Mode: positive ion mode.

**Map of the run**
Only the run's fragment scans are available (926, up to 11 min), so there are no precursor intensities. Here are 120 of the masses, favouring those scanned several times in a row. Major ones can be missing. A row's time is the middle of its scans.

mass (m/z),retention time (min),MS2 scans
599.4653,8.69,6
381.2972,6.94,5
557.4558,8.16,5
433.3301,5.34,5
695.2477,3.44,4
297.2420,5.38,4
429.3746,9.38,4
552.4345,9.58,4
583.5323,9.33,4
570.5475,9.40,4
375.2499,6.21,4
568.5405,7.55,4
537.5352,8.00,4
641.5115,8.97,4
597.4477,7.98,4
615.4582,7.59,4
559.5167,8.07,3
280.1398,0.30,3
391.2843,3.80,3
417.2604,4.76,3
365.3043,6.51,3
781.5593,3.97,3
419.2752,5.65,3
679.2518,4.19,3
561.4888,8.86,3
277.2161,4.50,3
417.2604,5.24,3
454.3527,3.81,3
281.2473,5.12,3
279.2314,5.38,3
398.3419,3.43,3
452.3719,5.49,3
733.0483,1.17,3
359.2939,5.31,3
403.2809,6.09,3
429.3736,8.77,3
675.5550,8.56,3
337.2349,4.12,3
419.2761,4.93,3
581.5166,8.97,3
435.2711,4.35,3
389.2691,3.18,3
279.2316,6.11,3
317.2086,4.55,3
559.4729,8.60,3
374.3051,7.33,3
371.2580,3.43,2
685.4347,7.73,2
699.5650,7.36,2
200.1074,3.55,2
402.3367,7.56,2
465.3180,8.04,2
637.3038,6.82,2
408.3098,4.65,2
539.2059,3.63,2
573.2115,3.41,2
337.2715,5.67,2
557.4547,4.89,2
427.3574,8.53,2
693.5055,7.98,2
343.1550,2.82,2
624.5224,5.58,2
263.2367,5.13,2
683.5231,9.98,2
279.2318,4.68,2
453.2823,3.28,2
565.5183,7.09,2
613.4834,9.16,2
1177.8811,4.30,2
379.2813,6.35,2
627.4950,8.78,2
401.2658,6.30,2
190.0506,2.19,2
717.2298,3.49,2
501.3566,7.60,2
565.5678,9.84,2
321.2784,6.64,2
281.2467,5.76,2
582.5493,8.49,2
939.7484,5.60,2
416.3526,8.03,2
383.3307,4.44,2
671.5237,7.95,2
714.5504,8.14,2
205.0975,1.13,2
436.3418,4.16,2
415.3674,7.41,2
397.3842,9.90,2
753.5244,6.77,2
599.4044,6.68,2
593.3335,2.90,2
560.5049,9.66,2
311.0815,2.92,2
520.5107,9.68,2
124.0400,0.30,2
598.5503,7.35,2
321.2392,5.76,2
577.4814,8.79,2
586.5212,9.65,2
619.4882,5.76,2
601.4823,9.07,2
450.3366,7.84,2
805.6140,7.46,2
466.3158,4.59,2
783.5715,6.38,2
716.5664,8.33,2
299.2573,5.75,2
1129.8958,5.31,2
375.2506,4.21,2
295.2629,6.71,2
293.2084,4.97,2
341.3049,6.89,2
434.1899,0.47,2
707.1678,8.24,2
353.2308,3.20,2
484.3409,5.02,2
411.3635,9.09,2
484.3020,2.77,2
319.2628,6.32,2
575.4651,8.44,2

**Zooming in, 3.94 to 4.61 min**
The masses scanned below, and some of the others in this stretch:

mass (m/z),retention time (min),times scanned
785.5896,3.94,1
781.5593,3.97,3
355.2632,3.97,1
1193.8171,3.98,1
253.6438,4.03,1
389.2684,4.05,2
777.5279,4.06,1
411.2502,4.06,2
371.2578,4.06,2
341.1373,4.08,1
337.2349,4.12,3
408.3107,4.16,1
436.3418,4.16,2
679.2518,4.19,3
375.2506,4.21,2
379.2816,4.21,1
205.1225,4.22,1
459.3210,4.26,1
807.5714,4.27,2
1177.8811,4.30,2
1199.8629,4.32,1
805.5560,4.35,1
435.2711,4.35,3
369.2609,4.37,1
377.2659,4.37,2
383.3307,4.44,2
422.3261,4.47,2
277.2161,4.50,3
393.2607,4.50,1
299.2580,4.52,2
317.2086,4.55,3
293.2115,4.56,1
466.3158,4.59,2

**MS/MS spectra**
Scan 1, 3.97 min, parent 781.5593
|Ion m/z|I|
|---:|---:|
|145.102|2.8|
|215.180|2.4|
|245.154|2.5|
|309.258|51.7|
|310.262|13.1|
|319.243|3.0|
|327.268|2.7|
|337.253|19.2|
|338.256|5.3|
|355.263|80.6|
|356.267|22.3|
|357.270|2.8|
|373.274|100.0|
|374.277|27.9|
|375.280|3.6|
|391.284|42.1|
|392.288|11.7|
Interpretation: Composition C48H77O8+; not identified further. Confidence 1.00. Likely class: Steroids and steroid derivatives.
Peak assignments:
  309.258 C23H33+
  337.253 C24H33O+
  355.263 C24H35O2+
  373.274 C24H37O3+
  391.284 C24H39O4+

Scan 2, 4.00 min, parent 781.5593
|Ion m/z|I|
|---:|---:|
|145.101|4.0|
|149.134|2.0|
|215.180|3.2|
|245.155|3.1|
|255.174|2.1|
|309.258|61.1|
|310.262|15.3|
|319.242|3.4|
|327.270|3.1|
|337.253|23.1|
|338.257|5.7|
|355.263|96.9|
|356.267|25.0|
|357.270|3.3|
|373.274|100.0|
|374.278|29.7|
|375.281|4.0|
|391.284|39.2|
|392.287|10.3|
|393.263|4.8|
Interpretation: Composition C48H77O8+; not identified further. Confidence 1.00. Likely class: Steroids and steroid derivatives.
Peak assignments:
  145.101 C11H13+
  309.258 C23H33+
  337.253 C24H33O+
  355.263 C24H35O2+
  373.274 C24H37O3+
  391.284 C24H39O4+
  393.263 C23H37O5+

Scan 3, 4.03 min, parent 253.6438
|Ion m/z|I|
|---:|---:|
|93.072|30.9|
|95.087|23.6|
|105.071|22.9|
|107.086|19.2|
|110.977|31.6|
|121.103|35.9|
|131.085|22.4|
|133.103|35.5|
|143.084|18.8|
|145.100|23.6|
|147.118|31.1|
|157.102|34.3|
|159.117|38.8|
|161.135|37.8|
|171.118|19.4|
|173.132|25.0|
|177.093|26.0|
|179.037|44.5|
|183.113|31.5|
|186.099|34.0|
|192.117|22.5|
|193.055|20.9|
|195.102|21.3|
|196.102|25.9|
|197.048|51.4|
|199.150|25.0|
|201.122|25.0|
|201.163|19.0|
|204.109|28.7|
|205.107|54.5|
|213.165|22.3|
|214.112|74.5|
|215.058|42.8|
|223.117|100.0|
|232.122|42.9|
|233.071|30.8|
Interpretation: Unassigned.

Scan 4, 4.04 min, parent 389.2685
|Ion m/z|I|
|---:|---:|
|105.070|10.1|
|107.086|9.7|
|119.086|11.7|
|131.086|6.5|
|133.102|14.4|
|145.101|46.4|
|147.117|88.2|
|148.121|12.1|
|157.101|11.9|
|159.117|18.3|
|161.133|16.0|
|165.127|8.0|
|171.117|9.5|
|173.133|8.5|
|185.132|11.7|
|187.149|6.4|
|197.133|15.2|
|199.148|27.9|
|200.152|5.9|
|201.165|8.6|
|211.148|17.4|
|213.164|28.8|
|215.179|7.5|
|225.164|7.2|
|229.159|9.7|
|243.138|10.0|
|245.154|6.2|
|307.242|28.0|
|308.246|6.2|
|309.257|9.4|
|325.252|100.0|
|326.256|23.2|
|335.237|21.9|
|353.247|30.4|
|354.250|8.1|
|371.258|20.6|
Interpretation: Composition C24H37O4+; not identified further. Confidence 1.00. Likely class: Steroids and steroid derivatives.
Peak assignments:
  105.070 C8H9+
  107.086 C8H11+
  119.086 C9H11+
  131.086 C10H11+
  133.102 C10H13+
  145.101 C11H13+
  147.117 C11H15+
  157.101 C12H13+
  159.117 C12H15+
  161.133 C12H17+
  165.127 C11H17O+
  171.117 C13H15+
  173.133 C13H17+
  185.132 C14H17+
  187.149 C14H19+
  197.133 C15H17+
  199.148 C15H19+
  201.165 C15H21+
  211.148 C16H19+
  213.164 C16H21+
  215.179 C16H23+
  225.164 C17H21+
  229.159 C16H21O+
  243.138 C16H19O2+
  245.154 C16H21O2+
  307.242 C23H31+
  309.257 C23H33+
  325.252 C23H33O+
  335.237 C24H31O+
  353.247 C24H33O2+
  371.258 C24H35O3+

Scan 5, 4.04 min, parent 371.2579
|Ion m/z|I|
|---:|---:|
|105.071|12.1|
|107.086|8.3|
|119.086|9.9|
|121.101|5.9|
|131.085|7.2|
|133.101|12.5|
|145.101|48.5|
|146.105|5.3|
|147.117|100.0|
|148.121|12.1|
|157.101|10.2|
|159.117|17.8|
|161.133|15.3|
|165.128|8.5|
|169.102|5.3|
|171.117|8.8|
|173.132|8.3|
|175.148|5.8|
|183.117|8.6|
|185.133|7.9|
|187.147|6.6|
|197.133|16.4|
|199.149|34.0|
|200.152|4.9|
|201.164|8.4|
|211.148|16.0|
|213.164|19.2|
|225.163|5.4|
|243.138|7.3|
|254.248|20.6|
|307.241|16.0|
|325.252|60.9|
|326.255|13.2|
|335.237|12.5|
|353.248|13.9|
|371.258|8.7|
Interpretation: Composition C24H35O3+; not identified further. Confidence 1.00. Likely class: Steroids and steroid derivatives.
Peak assignments:
  105.071 C8H9+
  107.086 C8H11+
  119.086 C9H11+
  131.085 C10H11+
  133.101 C10H13+
  145.101 C11H13+
  147.117 C11H15+
  157.101 C12H13+
  159.117 C12H15+
  161.133 C12H17+
  165.128 C11H17O+
  169.102 C13H13+
  171.117 C13H15+
  173.132 C13H17+
  175.148 C13H19+
  183.117 C14H15+
  185.133 C14H17+
  187.147 C14H19+
  197.133 C15H17+
  199.149 C15H19+
  201.164 C15H21+
  211.148 C16H19+
  213.164 C16H21+
  225.163 C17H21+
  243.138 C16H19O2+
  307.241 C23H31+
  325.252 C23H33O+
  335.237 C24H31O+
  353.248 C24H33O2+
  371.258 C24H35O3+ precursor

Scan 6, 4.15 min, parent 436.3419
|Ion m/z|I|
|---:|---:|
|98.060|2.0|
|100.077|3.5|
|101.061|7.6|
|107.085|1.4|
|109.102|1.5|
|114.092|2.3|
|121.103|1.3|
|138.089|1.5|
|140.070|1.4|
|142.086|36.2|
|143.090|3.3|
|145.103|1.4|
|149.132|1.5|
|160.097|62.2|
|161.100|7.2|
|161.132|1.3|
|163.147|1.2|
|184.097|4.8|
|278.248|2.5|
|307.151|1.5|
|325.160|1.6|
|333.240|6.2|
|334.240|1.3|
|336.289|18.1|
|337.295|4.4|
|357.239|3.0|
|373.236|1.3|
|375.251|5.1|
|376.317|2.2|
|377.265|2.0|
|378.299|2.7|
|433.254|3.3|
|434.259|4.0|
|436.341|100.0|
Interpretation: Composition C26H46NO4+; not identified further. Confidence 0.99.
Peak assignments:
  100.077 C5H10NO+
  101.061 C5H9O2+
  142.086 C7H12NO2+
  160.097 C7H14NO3+
  184.097 C9H14NO3+
  336.289 C21H38NO2+
  378.299 C23H40NO3+
  436.341 C26H46NO4+ precursor

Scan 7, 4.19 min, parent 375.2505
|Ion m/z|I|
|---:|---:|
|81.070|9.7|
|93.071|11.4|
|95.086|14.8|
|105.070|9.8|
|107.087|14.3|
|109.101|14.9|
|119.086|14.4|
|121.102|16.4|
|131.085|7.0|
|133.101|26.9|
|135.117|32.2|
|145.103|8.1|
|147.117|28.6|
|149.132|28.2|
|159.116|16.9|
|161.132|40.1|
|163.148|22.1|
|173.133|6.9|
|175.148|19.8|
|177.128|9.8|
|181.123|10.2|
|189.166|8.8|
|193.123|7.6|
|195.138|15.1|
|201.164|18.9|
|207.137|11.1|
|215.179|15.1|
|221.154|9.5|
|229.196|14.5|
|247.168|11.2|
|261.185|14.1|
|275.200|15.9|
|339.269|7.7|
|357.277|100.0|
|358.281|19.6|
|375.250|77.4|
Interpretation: Best ion formula, uncertain: C21H36NaO4+. Confidence 0.54.
Peak assignments:
  81.070 C6H9+
  93.071 C7H9+
  95.086 C7H11+
  105.070 C8H9+
  109.101 C8H13+
  119.086 C9H11+
  131.085 C10H11+
  133.101 C10H13+
  145.103 C11H13+
  147.117 C11H15+
  149.132 C11H17+
  173.133 C13H17+
  175.148 C13H19+
  177.128 C12H17O+
  181.123 C11H17O2+
  189.166 C14H21+
  193.123 C12H17O2+
  201.164 C15H21+
  207.137 C11H20NaO2+
  221.154 C14H21O2+
  229.196 C17H25+
  375.250 C21H36NaO4+ precursor

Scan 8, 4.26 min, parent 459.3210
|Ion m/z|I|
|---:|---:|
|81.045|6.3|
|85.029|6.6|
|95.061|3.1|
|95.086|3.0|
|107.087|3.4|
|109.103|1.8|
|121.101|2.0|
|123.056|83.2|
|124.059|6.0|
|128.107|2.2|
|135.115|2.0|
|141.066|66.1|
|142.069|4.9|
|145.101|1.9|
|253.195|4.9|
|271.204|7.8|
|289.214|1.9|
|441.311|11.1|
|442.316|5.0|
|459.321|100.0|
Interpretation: Ion C27H43N2O4+, likely [M+H]+ of C27H42N2O4; structure open. Confidence 0.83.
Peak assignments:
  81.045 C4H5N2+
  85.029 C4H5O2+
  123.056 C6H7N2O+
  141.066 C6H9N2O2+
  253.195 C19H25+
  271.204 C14H27N2O3+
  441.311 C27H41N2O3+
  459.321 C27H43N2O4+ precursor

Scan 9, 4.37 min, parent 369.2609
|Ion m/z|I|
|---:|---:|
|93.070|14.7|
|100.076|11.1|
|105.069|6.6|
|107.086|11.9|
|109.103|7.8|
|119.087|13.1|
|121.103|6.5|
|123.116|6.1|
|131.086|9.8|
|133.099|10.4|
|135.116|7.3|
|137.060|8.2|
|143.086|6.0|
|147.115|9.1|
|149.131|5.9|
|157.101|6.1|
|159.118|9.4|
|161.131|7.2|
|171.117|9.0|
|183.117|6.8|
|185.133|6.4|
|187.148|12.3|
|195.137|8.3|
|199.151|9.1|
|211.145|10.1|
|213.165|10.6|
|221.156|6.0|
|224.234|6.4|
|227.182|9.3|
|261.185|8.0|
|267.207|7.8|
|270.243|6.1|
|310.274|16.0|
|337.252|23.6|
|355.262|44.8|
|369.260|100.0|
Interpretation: Fragments with one fitting formula: 159.118 C12H15+, 157.101 C12H13+, 143.086 C11H11+, 131.086 C10H11+, 109.103 C8H13+, 107.086 C8H11+.

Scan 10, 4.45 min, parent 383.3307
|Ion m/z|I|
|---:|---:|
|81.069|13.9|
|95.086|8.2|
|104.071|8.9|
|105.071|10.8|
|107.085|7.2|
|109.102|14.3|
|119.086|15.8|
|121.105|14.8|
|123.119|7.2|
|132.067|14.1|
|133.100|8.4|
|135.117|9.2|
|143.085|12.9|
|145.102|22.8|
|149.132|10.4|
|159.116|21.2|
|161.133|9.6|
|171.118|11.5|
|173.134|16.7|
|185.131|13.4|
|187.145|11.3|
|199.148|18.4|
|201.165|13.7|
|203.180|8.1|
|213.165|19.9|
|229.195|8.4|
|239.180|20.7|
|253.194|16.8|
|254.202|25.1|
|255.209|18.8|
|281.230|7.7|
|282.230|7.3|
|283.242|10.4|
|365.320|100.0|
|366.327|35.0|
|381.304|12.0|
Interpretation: Ion C27H43O+, likely [M+H-2H2O]+ of C27H46O3; structure open. Confidence 0.88. Likely class: Steroids and steroid derivatives.
Peak assignments:
  81.069 C6H9+
  95.086 C7H11+
  105.071 C8H9+
  107.085 C8H11+
  109.102 C8H13+
  119.086 C9H11+
  143.085 C11H11+
  145.102 C11H13+
  149.132 C11H17+
  159.116 C12H15+
  161.133 C12H17+
  171.118 C13H15+
  173.134 C13H17+
  199.148 C15H19+
  201.165 C15H21+
  203.180 C15H23+
  213.165 C16H21+
  229.195 C17H25+
  239.180 C18H23+
  253.194 C19H25+
  281.230 C21H29+
  283.242 C21H31+
  365.320 C27H41+

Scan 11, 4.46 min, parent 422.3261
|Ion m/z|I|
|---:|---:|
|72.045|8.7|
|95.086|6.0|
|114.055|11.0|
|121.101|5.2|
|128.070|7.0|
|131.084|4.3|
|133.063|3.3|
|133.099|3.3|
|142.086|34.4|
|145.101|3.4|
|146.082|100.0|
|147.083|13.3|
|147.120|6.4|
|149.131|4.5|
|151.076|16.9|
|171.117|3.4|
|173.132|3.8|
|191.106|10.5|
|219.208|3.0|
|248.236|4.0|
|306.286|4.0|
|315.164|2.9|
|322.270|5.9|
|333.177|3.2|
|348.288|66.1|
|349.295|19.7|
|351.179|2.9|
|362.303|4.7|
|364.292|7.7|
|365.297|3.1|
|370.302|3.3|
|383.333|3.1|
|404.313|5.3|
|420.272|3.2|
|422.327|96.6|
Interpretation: Best ion formula, uncertain: C25H44NO4+. Confidence 0.67.
Peak assignments:
  72.045 C3H6NO+
  95.086 C7H11+
  114.055 C5H8NO2+
  128.070 C6H10NO2+
  142.086 C7H12NO2+
  146.082 C6H12NO3+
  151.076 C9H11O2+
  191.106 C12H15O2+
  348.288 C22H38NO2+
  422.327 C25H44NO4+ precursor

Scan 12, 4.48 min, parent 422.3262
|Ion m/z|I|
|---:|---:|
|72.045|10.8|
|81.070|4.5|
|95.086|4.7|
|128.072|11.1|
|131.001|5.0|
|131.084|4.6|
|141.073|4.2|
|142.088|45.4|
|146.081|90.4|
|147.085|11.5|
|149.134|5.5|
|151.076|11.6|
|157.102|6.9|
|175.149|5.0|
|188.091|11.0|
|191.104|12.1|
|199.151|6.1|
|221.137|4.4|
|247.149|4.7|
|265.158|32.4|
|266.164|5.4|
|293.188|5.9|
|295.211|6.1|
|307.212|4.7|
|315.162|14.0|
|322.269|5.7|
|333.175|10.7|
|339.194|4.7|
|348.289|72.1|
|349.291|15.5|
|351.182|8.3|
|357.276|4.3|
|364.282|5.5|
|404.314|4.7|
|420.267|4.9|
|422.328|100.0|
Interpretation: Best ion formula, uncertain: C25H44NO4+. Confidence 0.67.
Peak assignments:
  72.045 C3H6NO+
  81.070 C6H9+
  95.086 C7H11+
  128.072 C6H10NO2+
  142.088 C7H12NO2+
  146.081 C6H12NO3+
  149.134 C11H17+
  151.076 C9H11O2+
  157.102 C12H13+
  175.149 C13H19+
  188.091 C8H14NO4+
  348.289 C22H38NO2+
  422.328 C25H44NO4+ precursor

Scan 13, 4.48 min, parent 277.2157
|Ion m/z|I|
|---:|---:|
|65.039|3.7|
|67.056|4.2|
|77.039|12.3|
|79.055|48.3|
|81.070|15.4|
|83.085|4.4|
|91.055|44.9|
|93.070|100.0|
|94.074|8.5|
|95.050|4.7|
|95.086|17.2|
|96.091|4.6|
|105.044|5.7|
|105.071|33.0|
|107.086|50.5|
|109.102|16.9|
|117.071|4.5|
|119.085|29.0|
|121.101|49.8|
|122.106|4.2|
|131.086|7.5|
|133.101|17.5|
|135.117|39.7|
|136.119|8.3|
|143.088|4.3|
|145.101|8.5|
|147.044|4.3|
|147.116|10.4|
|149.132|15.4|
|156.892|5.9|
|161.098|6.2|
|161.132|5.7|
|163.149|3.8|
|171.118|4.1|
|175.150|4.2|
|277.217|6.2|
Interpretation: Composition C18H29O2+; not identified further. Confidence 1.00.
Peak assignments:
  77.039 C6H5+
  79.055 C6H7+
  81.070 C6H9+
  83.085 C6H11+
  91.055 C7H7+
  93.070 C7H9+
  95.050 C6H7O+
  95.086 C7H11+
  105.071 C8H9+
  107.086 C8H11+
  109.102 C8H13+
  117.071 C9H9+
  119.085 C9H11+
  131.086 C10H11+
  133.101 C10H13+
  145.101 C11H13+
  147.116 C11H15+
  149.132 C11H17+
  161.098 C11H13O+
  161.132 C12H17+
  277.217 C18H29O2+ precursor

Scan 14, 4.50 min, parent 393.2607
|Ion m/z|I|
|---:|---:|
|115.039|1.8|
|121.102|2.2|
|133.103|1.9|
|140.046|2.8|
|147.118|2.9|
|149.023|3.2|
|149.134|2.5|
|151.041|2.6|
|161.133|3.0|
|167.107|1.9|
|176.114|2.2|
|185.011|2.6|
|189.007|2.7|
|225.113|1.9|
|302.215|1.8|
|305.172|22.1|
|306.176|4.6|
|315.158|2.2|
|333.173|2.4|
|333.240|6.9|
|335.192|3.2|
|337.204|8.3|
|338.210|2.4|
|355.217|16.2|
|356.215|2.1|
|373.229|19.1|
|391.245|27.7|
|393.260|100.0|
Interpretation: Precursor loses C2H4O2 to 333.240. Fragments with one fitting formula: 161.133 C12H17+, 149.134 C11H17+, 147.118 C11H15+, 133.103 C10H13+.

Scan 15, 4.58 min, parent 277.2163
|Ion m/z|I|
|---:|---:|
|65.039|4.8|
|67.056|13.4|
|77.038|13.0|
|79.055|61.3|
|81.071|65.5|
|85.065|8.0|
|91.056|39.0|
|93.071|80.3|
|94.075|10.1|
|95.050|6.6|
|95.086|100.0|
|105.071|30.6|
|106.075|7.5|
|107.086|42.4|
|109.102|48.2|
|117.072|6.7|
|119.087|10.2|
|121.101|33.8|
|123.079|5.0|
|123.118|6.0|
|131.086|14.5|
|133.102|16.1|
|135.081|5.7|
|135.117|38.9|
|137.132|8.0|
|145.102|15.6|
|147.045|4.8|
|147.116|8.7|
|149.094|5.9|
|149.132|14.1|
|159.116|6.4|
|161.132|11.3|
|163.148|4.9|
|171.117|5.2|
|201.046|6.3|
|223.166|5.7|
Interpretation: Composition C18H29O2+; not identified further. Confidence 1.00.
Peak assignments:
  65.039 C5H5+
  67.056 C5H7+
  77.038 C6H5+
  79.055 C6H7+
  81.071 C6H9+
  85.065 C5H9O+
  91.056 C7H7+
  93.071 C7H9+
  95.050 C6H7O+
  95.086 C7H11+
  105.071 C8H9+
  107.086 C8H11+
  109.102 C8H13+
  119.087 C9H11+
  123.118 C9H15+
  131.086 C10H11+
  133.102 C10H13+
  135.081 C9H11O+
  137.132 C10H17+
  145.102 C11H13+
  149.132 C11H17+
  159.116 C12H15+
  161.132 C12H17+
  163.148 C12H19+

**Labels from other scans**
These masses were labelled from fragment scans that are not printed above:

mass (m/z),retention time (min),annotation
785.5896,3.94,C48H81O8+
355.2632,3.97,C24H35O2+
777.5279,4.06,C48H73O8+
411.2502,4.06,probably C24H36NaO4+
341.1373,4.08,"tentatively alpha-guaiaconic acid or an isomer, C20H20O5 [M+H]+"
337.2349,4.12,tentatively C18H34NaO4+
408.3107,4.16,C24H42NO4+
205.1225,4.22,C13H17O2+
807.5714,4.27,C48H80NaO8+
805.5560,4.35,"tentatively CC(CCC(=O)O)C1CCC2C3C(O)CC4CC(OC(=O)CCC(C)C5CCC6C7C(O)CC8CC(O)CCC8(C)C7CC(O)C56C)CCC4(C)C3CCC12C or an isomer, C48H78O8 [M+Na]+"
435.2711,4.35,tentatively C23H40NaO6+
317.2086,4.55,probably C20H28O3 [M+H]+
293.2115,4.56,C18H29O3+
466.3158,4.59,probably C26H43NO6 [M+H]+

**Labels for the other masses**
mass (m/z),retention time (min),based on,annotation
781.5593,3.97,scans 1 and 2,C48H77O8+
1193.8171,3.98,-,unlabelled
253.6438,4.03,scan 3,unlabelled
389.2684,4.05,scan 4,C24H37O4+
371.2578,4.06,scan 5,C24H35O3+
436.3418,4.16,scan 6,C26H46NO4+
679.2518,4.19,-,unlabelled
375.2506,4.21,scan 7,tentatively C21H36NaO4+
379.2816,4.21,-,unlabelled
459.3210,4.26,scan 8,probably C27H42N2O4 [M+H]+
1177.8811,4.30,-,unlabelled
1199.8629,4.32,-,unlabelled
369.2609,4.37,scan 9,unlabelled
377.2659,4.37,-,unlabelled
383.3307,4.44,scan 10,probably C27H46O3 [M+H-2H2O]+
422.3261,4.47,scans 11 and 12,tentatively C25H44NO4+
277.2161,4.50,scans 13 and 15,C18H29O2+
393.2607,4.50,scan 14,unlabelled
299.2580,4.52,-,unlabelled